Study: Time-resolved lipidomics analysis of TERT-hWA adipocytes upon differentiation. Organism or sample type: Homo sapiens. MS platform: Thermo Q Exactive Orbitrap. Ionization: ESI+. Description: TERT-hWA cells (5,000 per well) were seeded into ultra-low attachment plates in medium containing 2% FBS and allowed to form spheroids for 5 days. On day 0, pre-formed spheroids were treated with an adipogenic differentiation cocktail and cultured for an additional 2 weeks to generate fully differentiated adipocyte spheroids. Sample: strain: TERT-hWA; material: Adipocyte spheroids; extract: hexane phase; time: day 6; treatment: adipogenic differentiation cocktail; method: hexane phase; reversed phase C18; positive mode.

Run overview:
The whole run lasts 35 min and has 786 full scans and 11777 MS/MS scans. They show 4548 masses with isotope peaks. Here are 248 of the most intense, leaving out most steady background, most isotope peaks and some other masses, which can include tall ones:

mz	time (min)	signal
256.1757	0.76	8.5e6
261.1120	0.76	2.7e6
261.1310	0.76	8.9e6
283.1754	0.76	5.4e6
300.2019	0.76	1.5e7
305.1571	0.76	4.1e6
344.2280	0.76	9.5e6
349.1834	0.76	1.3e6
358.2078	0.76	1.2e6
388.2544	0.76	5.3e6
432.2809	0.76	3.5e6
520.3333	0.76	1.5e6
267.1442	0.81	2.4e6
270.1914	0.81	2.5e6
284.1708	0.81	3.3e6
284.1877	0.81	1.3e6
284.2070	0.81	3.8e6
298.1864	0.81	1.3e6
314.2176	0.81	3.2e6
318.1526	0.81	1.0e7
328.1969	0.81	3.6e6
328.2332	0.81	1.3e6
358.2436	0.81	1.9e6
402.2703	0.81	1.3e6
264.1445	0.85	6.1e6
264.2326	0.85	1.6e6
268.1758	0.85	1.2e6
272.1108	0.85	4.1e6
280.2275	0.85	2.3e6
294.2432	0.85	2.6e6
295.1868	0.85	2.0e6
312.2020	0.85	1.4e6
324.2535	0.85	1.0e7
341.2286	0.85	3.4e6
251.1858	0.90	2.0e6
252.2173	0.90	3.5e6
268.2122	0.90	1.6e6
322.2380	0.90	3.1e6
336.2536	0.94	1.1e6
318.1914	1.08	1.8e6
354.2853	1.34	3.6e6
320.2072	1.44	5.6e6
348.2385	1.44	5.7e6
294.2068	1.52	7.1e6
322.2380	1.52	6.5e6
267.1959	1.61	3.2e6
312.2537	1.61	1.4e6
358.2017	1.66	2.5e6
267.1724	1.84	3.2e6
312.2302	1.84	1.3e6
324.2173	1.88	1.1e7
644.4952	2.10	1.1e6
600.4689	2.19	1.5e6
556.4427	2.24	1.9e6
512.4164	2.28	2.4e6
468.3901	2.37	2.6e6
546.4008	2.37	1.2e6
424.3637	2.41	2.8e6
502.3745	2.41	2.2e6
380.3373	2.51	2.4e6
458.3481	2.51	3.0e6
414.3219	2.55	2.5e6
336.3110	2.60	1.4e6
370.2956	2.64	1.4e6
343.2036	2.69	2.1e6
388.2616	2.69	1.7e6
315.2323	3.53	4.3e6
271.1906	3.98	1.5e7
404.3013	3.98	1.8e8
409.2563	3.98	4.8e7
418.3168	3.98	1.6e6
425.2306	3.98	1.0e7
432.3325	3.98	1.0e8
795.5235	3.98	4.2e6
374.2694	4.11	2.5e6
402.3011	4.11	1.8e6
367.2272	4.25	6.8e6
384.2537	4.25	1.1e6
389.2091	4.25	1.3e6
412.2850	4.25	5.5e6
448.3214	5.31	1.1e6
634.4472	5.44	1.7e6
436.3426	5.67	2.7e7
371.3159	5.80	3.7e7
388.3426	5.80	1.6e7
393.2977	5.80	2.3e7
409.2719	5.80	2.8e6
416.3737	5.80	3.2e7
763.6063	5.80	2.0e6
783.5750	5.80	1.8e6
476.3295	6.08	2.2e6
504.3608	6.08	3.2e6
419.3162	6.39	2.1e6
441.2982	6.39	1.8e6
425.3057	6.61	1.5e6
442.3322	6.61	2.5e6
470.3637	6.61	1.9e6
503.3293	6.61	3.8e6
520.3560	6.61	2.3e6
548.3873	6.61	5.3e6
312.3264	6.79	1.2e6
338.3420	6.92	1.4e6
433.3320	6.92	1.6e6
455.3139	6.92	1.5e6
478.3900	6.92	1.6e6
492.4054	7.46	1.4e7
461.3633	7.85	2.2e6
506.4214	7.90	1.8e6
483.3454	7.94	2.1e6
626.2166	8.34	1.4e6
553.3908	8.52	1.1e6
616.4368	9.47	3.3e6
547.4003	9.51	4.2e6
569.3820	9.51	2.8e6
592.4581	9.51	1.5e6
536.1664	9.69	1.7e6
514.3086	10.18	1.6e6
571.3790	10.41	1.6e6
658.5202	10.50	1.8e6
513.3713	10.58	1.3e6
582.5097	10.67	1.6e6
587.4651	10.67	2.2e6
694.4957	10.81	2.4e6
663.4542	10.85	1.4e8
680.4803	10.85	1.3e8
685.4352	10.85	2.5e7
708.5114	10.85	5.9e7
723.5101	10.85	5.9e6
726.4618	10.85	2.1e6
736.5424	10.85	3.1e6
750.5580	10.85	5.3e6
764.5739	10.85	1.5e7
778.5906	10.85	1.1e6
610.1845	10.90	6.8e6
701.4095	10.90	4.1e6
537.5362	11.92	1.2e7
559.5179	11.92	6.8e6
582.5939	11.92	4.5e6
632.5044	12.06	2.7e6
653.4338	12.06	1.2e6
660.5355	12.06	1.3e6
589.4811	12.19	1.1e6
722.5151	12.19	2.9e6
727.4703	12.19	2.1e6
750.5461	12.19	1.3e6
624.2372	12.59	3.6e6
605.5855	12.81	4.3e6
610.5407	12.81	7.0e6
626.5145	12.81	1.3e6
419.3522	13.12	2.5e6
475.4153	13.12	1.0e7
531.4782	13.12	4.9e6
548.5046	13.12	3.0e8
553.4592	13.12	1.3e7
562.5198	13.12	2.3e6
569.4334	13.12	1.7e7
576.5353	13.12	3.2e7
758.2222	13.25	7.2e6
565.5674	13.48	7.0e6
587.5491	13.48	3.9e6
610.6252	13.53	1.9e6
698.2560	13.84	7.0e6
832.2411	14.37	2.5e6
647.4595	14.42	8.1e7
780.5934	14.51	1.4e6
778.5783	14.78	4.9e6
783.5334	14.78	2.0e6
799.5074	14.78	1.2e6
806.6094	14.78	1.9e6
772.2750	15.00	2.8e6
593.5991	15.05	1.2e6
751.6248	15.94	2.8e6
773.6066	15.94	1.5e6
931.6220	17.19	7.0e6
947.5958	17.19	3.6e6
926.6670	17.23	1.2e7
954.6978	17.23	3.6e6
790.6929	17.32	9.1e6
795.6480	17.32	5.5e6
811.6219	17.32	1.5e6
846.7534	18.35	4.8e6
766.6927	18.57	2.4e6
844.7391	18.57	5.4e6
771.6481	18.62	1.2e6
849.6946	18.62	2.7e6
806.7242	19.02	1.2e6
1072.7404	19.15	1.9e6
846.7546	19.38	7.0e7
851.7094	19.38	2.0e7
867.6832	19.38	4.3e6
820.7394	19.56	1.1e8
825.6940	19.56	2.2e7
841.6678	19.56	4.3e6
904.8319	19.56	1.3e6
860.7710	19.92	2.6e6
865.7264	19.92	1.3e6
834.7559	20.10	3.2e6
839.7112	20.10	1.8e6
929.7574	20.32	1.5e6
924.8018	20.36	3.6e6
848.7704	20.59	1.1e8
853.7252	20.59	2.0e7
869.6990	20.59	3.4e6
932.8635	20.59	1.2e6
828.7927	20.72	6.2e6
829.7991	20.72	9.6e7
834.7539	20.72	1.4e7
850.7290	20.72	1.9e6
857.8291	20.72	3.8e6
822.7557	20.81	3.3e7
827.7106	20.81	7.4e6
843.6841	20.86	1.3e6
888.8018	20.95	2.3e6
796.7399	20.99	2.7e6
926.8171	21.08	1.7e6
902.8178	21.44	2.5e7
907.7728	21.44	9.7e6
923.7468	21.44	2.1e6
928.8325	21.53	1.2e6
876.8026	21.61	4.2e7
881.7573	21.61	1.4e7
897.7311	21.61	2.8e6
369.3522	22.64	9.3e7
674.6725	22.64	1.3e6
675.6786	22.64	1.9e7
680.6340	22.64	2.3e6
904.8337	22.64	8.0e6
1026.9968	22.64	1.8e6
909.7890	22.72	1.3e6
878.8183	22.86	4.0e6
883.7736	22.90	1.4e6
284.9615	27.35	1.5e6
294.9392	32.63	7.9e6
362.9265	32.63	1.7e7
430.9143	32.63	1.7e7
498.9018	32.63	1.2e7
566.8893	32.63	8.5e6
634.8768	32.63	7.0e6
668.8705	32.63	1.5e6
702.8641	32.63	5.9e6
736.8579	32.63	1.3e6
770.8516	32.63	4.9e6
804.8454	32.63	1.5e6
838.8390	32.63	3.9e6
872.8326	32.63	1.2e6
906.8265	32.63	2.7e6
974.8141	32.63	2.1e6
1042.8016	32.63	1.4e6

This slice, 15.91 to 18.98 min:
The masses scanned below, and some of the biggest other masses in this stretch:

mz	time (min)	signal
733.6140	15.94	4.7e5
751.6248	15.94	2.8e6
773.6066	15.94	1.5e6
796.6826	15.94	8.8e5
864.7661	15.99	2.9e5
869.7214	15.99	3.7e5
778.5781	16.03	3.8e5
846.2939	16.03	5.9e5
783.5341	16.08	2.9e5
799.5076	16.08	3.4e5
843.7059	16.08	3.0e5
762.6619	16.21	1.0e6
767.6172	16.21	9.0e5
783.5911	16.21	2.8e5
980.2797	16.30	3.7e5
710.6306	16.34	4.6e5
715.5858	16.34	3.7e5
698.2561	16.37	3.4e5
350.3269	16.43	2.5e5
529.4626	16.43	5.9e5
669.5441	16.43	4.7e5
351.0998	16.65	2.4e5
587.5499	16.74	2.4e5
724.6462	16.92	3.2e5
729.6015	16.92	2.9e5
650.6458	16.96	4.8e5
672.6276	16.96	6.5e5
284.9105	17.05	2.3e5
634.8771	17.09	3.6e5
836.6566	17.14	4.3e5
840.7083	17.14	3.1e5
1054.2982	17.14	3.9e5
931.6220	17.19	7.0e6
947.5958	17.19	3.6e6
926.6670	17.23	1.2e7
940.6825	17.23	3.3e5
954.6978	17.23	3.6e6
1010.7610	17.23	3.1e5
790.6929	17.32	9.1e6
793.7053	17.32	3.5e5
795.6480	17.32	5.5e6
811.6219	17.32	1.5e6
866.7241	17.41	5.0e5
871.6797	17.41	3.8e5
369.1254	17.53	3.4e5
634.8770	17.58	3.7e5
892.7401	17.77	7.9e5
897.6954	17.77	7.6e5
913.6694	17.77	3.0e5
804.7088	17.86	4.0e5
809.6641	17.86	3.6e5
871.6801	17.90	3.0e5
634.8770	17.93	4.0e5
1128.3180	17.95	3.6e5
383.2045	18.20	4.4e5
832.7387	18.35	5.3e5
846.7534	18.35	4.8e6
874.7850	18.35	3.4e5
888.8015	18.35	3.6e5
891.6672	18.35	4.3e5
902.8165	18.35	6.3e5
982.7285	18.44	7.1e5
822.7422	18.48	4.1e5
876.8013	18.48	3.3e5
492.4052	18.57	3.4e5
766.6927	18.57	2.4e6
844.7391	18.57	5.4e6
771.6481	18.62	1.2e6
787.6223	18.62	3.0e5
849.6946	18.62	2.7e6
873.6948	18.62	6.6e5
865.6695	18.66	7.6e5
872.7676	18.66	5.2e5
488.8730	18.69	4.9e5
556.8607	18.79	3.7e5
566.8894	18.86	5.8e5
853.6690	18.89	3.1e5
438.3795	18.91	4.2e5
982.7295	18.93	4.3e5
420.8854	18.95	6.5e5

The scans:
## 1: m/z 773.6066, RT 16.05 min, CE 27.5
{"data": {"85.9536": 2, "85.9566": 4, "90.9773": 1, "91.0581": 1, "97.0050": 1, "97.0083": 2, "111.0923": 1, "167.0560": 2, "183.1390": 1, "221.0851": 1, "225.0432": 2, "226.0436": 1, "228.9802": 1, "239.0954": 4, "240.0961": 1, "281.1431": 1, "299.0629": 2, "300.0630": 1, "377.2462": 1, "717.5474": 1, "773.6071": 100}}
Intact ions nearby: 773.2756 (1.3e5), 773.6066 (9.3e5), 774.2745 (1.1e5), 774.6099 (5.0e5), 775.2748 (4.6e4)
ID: Tentative composition C49H82NaO5+. This ion alone may not settle the call.

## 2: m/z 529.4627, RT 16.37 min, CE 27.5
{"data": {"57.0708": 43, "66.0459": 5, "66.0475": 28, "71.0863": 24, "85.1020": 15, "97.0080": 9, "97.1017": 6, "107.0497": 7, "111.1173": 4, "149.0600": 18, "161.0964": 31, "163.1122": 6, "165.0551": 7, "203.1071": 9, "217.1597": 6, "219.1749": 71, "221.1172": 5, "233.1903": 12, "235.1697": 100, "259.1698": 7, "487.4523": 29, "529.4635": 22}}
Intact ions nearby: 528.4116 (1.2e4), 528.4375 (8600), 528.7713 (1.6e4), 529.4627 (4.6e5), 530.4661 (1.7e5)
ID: Tentative composition C35H61O3+.
Annotated peaks: 529.4635 C35H61O3+ (precursor) | 487.4523 C33H59O2+ (loss of C2H2O) | 259.1698 C17H23O2+ | 235.1697 C15H23O2+ | 233.1903 C16H25O+ | 221.1172 C13H17O3+ | 219.1749 C15H23O+ | 217.1597 C15H21O+ | 203.1071 C13H15O2+ | 165.0551 C9H9O3+ | 163.1122 C11H15O+ | 161.0964 C11H13O+ | 149.0600 C9H9O2+ | 107.0497 C7H7O+ | 97.1017 C7H13+ | 85.1020 C6H13+ | 71.0863 C5H11+ | 57.0708 C4H9+

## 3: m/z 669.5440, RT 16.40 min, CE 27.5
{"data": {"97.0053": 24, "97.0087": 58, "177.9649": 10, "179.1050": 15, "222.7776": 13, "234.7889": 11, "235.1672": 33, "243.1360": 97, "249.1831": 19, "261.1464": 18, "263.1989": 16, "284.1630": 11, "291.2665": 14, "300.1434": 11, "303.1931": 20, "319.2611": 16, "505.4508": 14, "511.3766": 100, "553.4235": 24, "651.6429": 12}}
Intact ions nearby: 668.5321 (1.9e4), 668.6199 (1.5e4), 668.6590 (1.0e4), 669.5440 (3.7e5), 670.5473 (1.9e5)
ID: Tentative composition C41H74NaO5+. This ion alone may not settle the call.
Annotated peaks: 553.4235 C34H58NaO4+ (loss of C7H16O) | 511.3766 C31H52NaO4+ (loss of C10H22O) | 319.2611 C19H36NaO2+ | 291.2665 C18H36NaO+ | 284.1630 C15H24O5+• | 263.1989 C15H28NaO2+ | 261.1464 C14H22NaO3+ | 249.1831 C14H26NaO2+ | 243.1360 C14H20NaO2+ | 235.1672 C13H24NaO2+ | 179.1050 C9H16NaO2+

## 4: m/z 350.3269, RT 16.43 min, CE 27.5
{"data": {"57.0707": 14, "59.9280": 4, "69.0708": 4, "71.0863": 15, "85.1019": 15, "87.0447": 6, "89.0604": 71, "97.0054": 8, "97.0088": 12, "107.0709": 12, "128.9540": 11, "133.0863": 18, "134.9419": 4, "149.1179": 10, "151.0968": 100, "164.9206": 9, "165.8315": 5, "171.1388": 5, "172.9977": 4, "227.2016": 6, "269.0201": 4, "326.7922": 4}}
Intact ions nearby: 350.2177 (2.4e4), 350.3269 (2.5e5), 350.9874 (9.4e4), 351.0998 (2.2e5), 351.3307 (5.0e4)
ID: [M+NH4]+ of C19H40O4; a weak lead is 2-[2-(2-tridecoxyethoxy)ethoxy]ethanol, CCCCCCCCCCCCCOCCOCCOCCO or something close to it. Class: Organooxygen compounds.
Annotated peaks: 171.1388 C10H19O2+ | 151.0968 C6H15O4+ (loss of C13H29N) | 149.1179 C7H17O3+ | 107.0709 C4H11O3+ | 87.0447 C4H7O2+ | 85.1019 C6H13+ | 71.0863 C5H11+ | 69.0708 C5H9+ | 57.0707 C4H9+

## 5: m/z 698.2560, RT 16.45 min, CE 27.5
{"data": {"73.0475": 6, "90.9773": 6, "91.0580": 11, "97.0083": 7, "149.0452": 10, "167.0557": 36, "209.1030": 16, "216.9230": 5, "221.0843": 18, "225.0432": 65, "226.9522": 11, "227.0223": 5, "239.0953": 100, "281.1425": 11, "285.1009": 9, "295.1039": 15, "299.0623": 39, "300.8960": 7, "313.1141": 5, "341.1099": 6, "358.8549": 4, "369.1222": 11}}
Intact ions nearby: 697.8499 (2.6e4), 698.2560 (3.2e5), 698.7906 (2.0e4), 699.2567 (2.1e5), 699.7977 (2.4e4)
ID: Reads as siloxane background ion.

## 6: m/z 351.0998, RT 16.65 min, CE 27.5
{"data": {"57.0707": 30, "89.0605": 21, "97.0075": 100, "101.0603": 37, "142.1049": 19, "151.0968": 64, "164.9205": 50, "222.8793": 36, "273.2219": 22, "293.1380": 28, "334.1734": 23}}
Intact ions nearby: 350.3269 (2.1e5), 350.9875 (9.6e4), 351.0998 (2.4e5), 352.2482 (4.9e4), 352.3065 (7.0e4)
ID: Ion formula C19H20KO4+; adduct and structure open. This ion alone may not settle the call.

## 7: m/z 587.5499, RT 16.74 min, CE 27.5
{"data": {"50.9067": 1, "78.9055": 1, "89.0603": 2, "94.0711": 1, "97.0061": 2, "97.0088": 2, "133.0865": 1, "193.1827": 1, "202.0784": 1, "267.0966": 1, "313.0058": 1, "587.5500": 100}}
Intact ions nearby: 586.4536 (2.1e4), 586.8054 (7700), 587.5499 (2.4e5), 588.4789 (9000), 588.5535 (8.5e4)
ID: Ion formula C36H72N2NaO2+; adduct and structure open. This ion alone may not settle the call.

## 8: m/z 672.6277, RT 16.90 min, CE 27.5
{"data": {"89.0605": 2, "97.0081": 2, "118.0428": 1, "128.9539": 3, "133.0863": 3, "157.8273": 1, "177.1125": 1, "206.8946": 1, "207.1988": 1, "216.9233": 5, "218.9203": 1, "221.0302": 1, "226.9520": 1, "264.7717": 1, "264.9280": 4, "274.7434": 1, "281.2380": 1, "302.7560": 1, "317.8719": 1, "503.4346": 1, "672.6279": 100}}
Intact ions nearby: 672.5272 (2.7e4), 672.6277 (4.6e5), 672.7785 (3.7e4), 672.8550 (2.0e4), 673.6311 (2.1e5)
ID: Ion formula C42H83NNaO3+; adduct and structure open. This ion alone may not settle the call.

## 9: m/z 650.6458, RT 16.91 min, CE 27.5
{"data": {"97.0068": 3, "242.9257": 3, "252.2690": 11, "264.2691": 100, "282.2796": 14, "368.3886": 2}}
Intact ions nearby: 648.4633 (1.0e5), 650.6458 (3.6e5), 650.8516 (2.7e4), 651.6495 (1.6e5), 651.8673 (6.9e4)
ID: [M+H]+ of Cer 18:1;O2/24:0, C42H83NO3 (rule-based lipid annotation). Double-bond positions are not determined.
Annotated peaks: 282.2796 C18H36NO+ | 264.2691 C18H34N+ | 252.2690 C17H34N+

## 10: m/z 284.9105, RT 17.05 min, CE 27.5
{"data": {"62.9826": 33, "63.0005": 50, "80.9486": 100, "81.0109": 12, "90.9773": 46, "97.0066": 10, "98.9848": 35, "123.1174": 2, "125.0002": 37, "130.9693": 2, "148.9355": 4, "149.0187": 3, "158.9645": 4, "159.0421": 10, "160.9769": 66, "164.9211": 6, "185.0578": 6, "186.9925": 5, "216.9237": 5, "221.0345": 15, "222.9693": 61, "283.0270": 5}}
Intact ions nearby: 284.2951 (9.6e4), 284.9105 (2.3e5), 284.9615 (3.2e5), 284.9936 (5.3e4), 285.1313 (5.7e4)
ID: Reads as inorganic or metal-containing ion. A better scan would help confirm this. The spectrum may be mixed.

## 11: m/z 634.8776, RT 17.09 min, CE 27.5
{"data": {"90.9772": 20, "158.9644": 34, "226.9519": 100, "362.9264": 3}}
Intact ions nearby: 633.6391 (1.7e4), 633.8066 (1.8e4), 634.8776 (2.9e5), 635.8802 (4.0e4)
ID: Reads as salt cluster ion.

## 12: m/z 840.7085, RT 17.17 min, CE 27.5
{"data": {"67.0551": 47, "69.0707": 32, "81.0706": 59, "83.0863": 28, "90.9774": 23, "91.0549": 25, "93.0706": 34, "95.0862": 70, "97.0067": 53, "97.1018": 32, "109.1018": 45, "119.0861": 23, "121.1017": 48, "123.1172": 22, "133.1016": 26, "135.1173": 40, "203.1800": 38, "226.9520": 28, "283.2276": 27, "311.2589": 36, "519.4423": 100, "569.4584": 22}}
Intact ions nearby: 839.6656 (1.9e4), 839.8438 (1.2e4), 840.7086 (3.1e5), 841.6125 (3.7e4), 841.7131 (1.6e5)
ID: triacylglycerol; TG 50:6; C53H90O6; [M+NH4]+. Sum composition; the individual chains are not resolved.
Annotated peaks: 569.4584 C37H61O4+ | 519.4423 C33H59O4+ | 311.2589 C19H35O3+ | 283.2276 C17H31O3+ | 203.1800 C15H23+ | 135.1173 C10H15+ | 133.1016 C10H13+ | 123.1172 C9H15+ | 121.1017 C9H13+ | 119.0861 C9H11+ | 109.1018 C8H13+ | 97.1018 C7H13+ | 95.0862 C7H11+ | 93.0706 C7H9+ | 91.0549 C7H7+ | 83.0863 C6H11+ | 81.0706 C6H9+ | 69.0707 C5H9+ | 67.0551 C5H7+

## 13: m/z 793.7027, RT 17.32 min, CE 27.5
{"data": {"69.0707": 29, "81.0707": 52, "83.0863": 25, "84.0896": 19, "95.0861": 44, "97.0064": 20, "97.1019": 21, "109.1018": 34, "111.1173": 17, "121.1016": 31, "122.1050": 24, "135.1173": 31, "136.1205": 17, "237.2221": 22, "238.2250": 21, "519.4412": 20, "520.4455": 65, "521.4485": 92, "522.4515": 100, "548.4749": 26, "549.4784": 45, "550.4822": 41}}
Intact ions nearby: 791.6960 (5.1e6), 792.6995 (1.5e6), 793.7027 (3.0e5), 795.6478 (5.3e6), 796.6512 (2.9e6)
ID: Tentative composition C48H93N2O6+. This ion alone may not settle the call.
Annotated peaks: 549.4784 C34H63NO4+• | 519.4412 C33H59O4+ | 237.2221 C16H29O+ | 135.1173 C10H15+ | 121.1016 C9H13+ | 111.1173 C8H15+ | 109.1018 C8H13+ | 97.1019 C7H13+ | 95.0861 C7H11+ | 83.0863 C6H11+ | 81.0707 C6H9+ | 69.0707 C5H9+

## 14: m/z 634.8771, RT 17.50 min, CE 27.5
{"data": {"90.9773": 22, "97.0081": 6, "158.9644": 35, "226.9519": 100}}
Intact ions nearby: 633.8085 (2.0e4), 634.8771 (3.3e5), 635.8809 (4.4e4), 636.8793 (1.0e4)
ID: Reads as salt cluster ion.

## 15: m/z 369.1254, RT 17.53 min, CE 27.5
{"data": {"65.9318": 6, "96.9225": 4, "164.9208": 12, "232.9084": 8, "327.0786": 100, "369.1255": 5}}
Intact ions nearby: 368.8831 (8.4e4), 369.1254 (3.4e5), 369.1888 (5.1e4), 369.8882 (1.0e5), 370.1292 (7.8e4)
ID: Tentatively 2-Isopropylphenyl diphenyl phosphate, CC(C)c1ccccc1OP(=O)(Oc1ccccc1)Oc1ccccc1 (C21H21O4P, [M+H]+). Class: Organic phosphoric acids and derivatives.
Possible structures for C21H21O4P [M+H]+ (probability): 2-Isopropylphenyl diphenyl phosphate, CC(C)c1ccccc1OP(=O)(Oc1ccccc1)Oc1ccccc1 0.55 | diphenyl (4-propan-2-ylphenyl) phosphate, CC(C)c1ccc(OP(=O)(Oc2ccccc2)Oc2ccccc2)cc1 0.16 | something else 0.29
Annotated peaks: 369.1255 C21H22O4P+ (precursor) | 327.0786 C18H16O4P+ (loss of C3H6)

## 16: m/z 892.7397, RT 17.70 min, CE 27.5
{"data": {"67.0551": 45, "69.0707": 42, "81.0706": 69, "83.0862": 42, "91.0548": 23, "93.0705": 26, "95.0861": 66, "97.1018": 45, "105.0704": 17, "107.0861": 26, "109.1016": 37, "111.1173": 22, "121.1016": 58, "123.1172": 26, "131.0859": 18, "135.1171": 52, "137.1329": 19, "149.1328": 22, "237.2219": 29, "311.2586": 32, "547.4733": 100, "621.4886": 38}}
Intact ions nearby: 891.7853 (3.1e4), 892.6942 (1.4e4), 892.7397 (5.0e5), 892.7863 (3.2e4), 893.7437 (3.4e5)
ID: triacylglycerol; TG 54:8; C57H94O6; [M+NH4]+.
Annotated peaks: 621.4886 C41H65O4+ | 547.4733 C35H63O4+ | 311.2586 C19H35O3+ | 237.2219 C16H29O+ | 149.1328 C11H17+ | 137.1329 C10H17+ | 135.1171 C10H15+ | 131.0859 C10H11+ | 123.1172 C9H15+ | 121.1016 C9H13+ | 111.1173 C8H15+ | 109.1016 C8H13+ | 107.0861 C8H11+ | 105.0704 C8H9+ | 97.1018 C7H13+ | 95.0861 C7H11+ | 93.0705 C7H9+ | 91.0548 C7H7+ | 83.0862 C6H11+ | 81.0706 C6H9+ | 69.0707 C5H9+ | 67.0551 C5H7+

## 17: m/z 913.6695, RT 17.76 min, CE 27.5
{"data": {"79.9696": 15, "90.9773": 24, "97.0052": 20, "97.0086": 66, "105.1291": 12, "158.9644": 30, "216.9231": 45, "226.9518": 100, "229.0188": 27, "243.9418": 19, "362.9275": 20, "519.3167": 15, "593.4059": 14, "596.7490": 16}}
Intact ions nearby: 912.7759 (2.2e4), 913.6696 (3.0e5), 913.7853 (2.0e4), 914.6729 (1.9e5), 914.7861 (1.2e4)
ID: Elutes with scan 16, and together they fit one molecule, C57H94O6, as [M+NH4]+ there and [M+K]+ here. The ion is then C57H94KO6+.

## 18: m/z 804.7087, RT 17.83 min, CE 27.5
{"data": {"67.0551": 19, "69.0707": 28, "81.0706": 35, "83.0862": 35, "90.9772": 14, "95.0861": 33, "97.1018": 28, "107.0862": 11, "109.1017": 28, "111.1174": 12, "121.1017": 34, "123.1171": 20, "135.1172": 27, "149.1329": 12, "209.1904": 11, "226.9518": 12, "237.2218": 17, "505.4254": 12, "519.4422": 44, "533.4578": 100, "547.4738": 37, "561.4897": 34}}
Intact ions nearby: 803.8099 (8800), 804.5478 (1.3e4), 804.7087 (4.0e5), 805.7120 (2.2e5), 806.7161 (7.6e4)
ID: Level 3: TG 47:3 | C50H90O6 | [M+NH4]+.
Annotated peaks: 561.4897 C36H65O4+ | 547.4738 C35H63O4+ | 533.4578 C34H61O4+ | 519.4422 C33H59O4+ | 237.2218 C16H29O+ | 209.1904 C14H25O+ | 149.1329 C11H17+ | 135.1172 C10H15+ | 123.1171 C9H15+ | 121.1017 C9H13+ | 111.1174 C8H15+ | 109.1017 C8H13+ | 107.0862 C8H11+ | 97.1018 C7H13+ | 95.0861 C7H11+ | 83.0862 C6H11+ | 81.0706 C6H9+ | 69.0707 C5H9+ | 67.0551 C5H7+

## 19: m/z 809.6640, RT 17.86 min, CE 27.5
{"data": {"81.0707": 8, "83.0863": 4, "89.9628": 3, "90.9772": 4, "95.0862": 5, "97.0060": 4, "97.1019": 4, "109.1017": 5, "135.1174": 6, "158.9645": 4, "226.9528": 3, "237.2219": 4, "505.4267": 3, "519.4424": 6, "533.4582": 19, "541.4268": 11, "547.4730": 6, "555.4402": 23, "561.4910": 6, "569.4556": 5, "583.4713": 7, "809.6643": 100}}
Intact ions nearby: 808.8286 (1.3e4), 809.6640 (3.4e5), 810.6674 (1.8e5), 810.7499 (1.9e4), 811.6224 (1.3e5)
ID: Elutes with scan 18, and together they fit one molecule, C50H90O6, as [M+NH4]+ there and [M+Na]+ here. That would make the ion C50H90NaO6+.
Annotated peaks: 809.6643 C50H90NaO6+ (precursor) | 583.4713 C36H64NaO4+ | 569.4556 C35H62NaO4+ | 561.4910 C36H65O4+ | 555.4402 C34H60NaO4+ | 541.4268 C35H57O4+ | 533.4582 C34H61O4+ | 519.4424 C33H59O4+ | 505.4267 C32H57O4+ | 237.2219 C16H29O+ | 135.1174 C10H15+ | 109.1017 C8H13+ | 97.1019 C7H13+ | 95.0862 C7H11+ | 83.0863 C6H11+ | 81.0707 C6H9+

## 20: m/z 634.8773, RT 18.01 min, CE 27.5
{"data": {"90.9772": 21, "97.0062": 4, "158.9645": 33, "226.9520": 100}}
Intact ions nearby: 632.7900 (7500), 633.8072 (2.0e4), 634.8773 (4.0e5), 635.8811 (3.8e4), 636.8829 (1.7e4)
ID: Reads as salt cluster ion.

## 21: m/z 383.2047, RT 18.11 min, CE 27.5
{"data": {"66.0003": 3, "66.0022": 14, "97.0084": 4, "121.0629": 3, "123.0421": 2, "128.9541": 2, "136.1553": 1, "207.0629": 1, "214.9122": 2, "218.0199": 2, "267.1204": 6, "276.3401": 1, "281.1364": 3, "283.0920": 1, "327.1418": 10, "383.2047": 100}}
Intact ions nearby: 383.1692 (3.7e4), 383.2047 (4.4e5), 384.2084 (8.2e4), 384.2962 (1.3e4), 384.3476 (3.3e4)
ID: Tentative composition C18H32NaO7+.

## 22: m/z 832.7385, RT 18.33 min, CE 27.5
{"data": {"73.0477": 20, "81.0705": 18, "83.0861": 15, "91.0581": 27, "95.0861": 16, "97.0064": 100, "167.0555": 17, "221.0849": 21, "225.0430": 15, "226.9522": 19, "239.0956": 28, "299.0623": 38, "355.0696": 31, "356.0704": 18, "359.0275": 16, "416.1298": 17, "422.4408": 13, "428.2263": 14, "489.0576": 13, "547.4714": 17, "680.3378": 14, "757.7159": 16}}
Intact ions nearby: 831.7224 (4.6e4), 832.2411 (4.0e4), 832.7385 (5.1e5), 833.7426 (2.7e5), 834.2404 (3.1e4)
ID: Tentative composition C52H98NO6+. A better scan would help confirm this. Some main peaks are unassigned, so the spectrum may be mixed.

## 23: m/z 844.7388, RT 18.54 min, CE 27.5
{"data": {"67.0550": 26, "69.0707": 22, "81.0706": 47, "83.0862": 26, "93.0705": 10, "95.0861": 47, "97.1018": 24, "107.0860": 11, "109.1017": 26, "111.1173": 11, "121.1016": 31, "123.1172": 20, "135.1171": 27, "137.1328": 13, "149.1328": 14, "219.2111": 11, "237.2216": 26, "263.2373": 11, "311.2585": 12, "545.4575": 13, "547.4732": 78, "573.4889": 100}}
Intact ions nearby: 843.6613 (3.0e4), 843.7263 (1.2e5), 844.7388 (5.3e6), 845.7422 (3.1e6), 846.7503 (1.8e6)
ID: Lipid: TG 50:4 (C53H94O6, [M+NH4]+). Only the total of carbons and double bonds is known.
Annotated peaks: 573.4889 C37H65O4+ | 547.4732 C35H63O4+ | 545.4575 C35H61O4+ | 311.2585 C19H35O3+ | 263.2373 C18H31O+ | 237.2216 C16H29O+ | 219.2111 C16H27+ | 149.1328 C11H17+ | 137.1328 C10H17+ | 135.1171 C10H15+ | 123.1172 C9H15+ | 121.1016 C9H13+ | 111.1173 C8H15+ | 109.1017 C8H13+ | 107.0860 C8H11+ | 97.1018 C7H13+ | 95.0861 C7H11+ | 93.0705 C7H9+ | 83.0862 C6H11+ | 81.0706 C6H9+ | 69.0707 C5H9+ | 67.0550 C5H7+

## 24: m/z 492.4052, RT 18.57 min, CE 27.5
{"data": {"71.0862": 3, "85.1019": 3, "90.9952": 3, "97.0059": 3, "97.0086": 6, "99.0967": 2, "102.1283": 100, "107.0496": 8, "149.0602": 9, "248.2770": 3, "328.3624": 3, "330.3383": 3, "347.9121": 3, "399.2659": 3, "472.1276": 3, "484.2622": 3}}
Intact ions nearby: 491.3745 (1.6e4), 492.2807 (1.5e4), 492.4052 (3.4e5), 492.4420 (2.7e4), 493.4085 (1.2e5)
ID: Tentative composition C30H54NO4+.
Annotated peaks: 149.0602 C9H9O2+ | 107.0496 C7H7O+

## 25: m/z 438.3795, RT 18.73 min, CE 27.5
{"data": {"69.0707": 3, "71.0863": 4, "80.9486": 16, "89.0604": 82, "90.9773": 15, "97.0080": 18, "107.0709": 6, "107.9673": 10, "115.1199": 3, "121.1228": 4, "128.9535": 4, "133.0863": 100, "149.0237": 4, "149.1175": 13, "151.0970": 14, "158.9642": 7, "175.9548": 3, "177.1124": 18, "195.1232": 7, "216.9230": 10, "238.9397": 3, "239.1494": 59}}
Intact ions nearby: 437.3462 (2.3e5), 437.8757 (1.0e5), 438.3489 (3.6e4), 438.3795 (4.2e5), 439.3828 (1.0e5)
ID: Likely formula C23H48O6 ([M+NH4]+, ion C23H52NO6+). Class: Organooxygen compounds.
Annotated peaks: 239.1494 C10H23O6+ (loss of C13H29N) | 195.1232 C8H19O5+ | 151.0970 C6H15O4+ | 149.1175 C7H17O3+ | 107.0709 C4H11O3+

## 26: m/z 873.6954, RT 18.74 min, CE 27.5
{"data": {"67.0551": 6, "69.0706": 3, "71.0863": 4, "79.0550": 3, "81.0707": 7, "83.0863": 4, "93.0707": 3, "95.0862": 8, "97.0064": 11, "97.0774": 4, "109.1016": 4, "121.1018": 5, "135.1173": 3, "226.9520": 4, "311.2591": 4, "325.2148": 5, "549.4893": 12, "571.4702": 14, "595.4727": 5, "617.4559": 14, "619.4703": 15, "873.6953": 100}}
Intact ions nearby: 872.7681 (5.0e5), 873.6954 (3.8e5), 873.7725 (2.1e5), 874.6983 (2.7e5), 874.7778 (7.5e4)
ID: Tentative composition C55H94NaO6+.
Annotated peaks: 873.6953 C55H94NaO6+ (precursor) | 619.4703 C39H64NaO4+ | 617.4559 C39H62NaO4+ | 571.4702 C35H64NaO4+ | 549.4893 C35H65O4+ | 325.2148 C20H30NaO2+ | 311.2591 C19H35O3+ | 135.1173 C10H15+ | 121.1018 C9H13+ | 109.1016 C8H13+ | 95.0862 C7H11+ | 93.0707 C7H9+ | 83.0863 C6H11+ | 81.0707 C6H9+ | 79.0550 C6H7+ | 71.0863 C5H11+ | 69.0706 C5H9+ | 67.0551 C5H7+

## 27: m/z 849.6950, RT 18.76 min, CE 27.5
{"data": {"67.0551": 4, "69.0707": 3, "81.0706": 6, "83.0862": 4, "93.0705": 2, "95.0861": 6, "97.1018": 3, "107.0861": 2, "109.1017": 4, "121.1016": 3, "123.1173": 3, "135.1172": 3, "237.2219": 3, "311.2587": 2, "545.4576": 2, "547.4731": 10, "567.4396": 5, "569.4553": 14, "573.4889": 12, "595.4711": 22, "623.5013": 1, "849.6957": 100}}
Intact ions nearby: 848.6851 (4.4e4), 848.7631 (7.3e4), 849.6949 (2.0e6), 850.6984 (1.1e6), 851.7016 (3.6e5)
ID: This mass peaks at the same time as that of scan 23, and the two masses fit one molecule, C53H94O6, as [M+NH4]+ there and [M+Na]+ here. That would make the ion C53H94NaO6+.
Annotated peaks: 849.6957 C53H94NaO6+ (precursor) | 623.5013 C39H68NaO4+ | 595.4711 C37H64NaO4+ | 569.4553 C35H62NaO4+ | 567.4396 C35H60NaO4+ | 311.2587 C19H35O3+ | 237.2219 C16H29O+ | 135.1172 C10H15+ | 123.1173 C9H15+ | 121.1016 C9H13+ | 109.1017 C8H13+ | 107.0861 C8H11+ | 97.1018 C7H13+ | 95.0861 C7H11+ | 93.0705 C7H9+ | 83.0862 C6H11+ | 81.0706 C6H9+ | 69.0707 C5H9+ | 67.0551 C5H7+

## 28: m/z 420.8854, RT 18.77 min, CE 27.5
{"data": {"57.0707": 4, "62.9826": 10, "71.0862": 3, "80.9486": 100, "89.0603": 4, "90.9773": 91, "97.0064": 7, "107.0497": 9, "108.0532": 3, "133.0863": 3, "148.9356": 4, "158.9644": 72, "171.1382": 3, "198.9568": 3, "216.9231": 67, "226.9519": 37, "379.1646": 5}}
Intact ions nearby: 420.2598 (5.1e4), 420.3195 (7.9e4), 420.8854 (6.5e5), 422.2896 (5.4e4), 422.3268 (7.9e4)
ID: Reads as inorganic or metal-containing ion.

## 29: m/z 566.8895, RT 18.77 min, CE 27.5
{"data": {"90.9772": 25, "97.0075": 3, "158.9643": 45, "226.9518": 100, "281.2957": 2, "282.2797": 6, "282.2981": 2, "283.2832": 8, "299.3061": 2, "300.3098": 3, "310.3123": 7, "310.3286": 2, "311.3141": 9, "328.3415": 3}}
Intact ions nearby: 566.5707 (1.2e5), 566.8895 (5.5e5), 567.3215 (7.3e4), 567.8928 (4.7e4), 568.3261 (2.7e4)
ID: Reads as salt cluster ion.

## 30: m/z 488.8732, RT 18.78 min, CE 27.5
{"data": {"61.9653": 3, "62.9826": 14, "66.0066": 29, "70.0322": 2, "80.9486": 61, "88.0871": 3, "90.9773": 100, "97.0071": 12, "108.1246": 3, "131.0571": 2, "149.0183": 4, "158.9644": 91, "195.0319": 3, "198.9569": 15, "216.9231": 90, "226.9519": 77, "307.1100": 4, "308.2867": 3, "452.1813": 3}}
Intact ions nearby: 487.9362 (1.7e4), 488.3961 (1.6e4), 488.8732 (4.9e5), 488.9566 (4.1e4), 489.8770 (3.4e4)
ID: Reads as inorganic or metal-containing ion.

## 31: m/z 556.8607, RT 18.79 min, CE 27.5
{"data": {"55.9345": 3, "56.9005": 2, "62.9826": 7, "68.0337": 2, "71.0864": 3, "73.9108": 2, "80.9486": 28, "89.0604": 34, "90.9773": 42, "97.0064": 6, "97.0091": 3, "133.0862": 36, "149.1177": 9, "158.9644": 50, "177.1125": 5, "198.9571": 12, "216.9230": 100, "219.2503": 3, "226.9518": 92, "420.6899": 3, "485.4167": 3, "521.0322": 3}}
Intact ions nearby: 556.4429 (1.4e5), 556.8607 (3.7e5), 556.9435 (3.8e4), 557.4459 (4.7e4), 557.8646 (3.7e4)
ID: Reads as inorganic or metal-containing ion.

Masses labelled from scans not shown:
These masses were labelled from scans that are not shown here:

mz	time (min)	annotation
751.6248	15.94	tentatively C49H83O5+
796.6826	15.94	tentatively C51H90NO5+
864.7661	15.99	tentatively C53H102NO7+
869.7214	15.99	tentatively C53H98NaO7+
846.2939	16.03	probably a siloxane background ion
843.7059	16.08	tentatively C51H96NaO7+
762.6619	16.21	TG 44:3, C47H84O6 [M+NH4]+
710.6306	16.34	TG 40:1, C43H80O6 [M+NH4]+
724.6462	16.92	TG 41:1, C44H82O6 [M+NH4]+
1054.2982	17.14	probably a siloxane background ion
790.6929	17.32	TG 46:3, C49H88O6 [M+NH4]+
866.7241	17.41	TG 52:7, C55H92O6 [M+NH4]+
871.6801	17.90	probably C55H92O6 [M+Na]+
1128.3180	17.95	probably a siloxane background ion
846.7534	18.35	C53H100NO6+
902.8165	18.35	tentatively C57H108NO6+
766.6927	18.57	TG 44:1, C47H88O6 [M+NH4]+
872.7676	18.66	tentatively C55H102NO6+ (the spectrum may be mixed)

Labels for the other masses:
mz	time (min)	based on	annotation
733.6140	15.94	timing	probably [M+H-H2O]+ of the molecule that gives 751.6248 (tentatively C49H82O5)
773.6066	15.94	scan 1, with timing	probably [M+Na]+ of the molecule that gives 751.6248 (tentatively C49H82O5)
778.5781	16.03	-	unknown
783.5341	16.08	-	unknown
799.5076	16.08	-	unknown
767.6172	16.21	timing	probably [M+Na]+ of the molecule that gives 762.6619 (TG 44:3)
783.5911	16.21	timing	probably [M+K]+ of the molecule that gives 762.6619 (TG 44:3)
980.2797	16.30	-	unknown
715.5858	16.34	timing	probably [M+Na]+ of the molecule that gives 710.6306 (TG 40:1)
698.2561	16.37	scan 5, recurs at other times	probably a siloxane background ion (perhaps background, or a peak's tail)
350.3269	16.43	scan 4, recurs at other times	tentatively 2-[2-(2-tridecoxyethoxy)ethoxy]ethanol or an isomer, C19H40O4 [M+NH4]+, usually a lab contaminant (perhaps background, or a peak's tail)
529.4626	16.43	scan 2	tentatively C35H61O3+
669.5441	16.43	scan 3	tentatively C41H74NaO5+
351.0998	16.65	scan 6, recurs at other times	probably C19H20KO4+ (perhaps background, or a peak's tail)
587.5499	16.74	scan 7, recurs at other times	probably C36H72N2NaO2+ (perhaps background, or a peak's tail)
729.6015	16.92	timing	probably [M+Na]+ of the molecule that gives 724.6462 (TG 41:1)
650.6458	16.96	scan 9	Cer 18:1;O2/24:0, C42H83NO3 [M+H]+
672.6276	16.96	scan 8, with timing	probably [M+Na]+ of the molecule that gives 650.6458 (Cer 18:1;O2/24:0)
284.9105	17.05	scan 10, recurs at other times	probably an inorganic or metal-containing ion (perhaps background, or a peak's tail)
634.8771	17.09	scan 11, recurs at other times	probably a salt cluster ion (perhaps background, or a peak's tail)
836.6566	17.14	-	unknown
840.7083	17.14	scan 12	TG 50:6, C53H90O6 [M+NH4]+
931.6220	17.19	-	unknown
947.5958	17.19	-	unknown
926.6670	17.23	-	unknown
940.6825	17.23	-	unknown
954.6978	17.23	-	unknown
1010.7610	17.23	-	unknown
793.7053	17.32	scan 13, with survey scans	probably an isotope peak of 790.6929, and not the ion that its scan alone suggests
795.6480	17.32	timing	probably [M+Na]+ of the molecule that gives 790.6929 (TG 46:3)
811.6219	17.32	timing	probably [M+K]+ of the molecule that gives 790.6929 (TG 46:3)
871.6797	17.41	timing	probably [M+Na]+ of the molecule that gives 866.7241 (TG 52:7)
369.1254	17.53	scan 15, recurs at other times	tentatively 2-Isopropylphenyl diphenyl phosphate, C21H21O4P [M+H]+, usually a lab contaminant (perhaps background, or a peak's tail)
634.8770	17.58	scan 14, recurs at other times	probably a salt cluster ion (perhaps background, or a peak's tail)
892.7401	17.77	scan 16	TG 54:8, C57H94O6 [M+NH4]+
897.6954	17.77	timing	probably [M+Na]+ of the molecule that gives 892.7401 (TG 54:8)
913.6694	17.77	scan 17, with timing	probably [M+K]+ of the molecule that gives 892.7401 (TG 54:8)
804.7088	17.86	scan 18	TG 47:3, C50H90O6 [M+NH4]+
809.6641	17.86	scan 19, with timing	probably [M+Na]+ of the molecule that gives 804.7088 (TG 47:3)
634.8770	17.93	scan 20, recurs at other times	probably a salt cluster ion (perhaps background, or a peak's tail)
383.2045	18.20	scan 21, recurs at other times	tentatively C18H32NaO7+ (perhaps background, or a peak's tail)
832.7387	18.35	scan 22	tentatively C52H98NO6+ (the spectrum may be mixed)
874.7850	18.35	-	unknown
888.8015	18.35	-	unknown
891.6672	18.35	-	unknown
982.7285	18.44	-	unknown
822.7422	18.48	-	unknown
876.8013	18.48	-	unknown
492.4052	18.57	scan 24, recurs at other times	tentatively C30H54NO4+ (perhaps background, or a peak's tail)
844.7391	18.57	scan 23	TG 50:4, C53H94O6 [M+NH4]+
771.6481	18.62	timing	probably [M+Na]+ of the molecule that gives 766.6927 (TG 44:1)
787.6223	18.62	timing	probably [M+K]+ of the molecule that gives 766.6927 (TG 44:1)
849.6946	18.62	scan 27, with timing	probably [M+Na]+ of the molecule that gives 844.7391 (TG 50:4)
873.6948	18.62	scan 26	tentatively C55H94NaO6+
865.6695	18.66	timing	probably [M+K]+ of the molecule that gives 844.7391 (TG 50:4)
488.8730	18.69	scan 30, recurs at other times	probably an inorganic or metal-containing ion (perhaps background, or a peak's tail)
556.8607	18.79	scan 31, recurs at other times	probably an inorganic or metal-containing ion (perhaps background, or a peak's tail)
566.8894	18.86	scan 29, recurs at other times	probably a salt cluster ion (perhaps background, or a peak's tail)
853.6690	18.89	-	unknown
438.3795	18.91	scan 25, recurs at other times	probably C23H48O6 [M+NH4]+ (perhaps background, or a peak's tail)
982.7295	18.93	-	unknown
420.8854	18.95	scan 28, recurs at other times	probably an inorganic or metal-containing ion (perhaps background, or a peak's tail)

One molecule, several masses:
- At 15.94 min, 3 masses probably come from one molecule, C49H82O5: 751.6248 [M+H]+, 773.6066 [M+Na]+ and 733.6140 [M+H-H2O]+.
- At 16.21 min, 3 masses probably come from one molecule, TG 44:3 (C47H84O6): 762.6619 [M+NH4]+, 767.6172 [M+Na]+ and 783.5911 [M+K]+.
- At 16.34 min, 2 masses probably come from one molecule, TG 40:1 (C43H80O6): 710.6306 [M+NH4]+ and 715.5858 [M+Na]+.
- At 16.92 min, 2 masses probably come from one molecule, TG 41:1 (C44H82O6): 724.6462 [M+NH4]+ and 729.6015 [M+Na]+.
- At 16.96 min, 2 masses probably come from one molecule, Cer 18:1;O2/24:0 (C42H83NO3): 650.6458 [M+H]+ and 672.6276 [M+Na]+.
- At 17.32 min, 3 masses probably come from one molecule, TG 46:3 (C49H88O6): 790.6929 [M+NH4]+, 795.6480 [M+Na]+ and 811.6219 [M+K]+.
- At 17.41 min, 2 masses probably come from one molecule, TG 52:7 (C55H92O6): 866.7241 [M+NH4]+ and 871.6797 [M+Na]+.
- At 17.77 min, 3 masses probably come from one molecule, TG 54:8 (C57H94O6): 892.7401 [M+NH4]+, 897.6954 [M+Na]+ and 913.6694 [M+K]+.
- At 17.86 min, 2 masses probably come from one molecule, TG 47:3 (C50H90O6): 804.7088 [M+NH4]+ and 809.6641 [M+Na]+.
- At 18.57 min, 3 masses probably come from one molecule, TG 50:4 (C53H94O6): 844.7391 [M+NH4]+, 849.6946 [M+Na]+ and 865.6695 [M+K]+.
- At 18.57 min, 3 masses probably come from one molecule, TG 44:1 (C47H88O6): 766.6927 [M+NH4]+, 771.6481 [M+Na]+ and 787.6223 [M+K]+.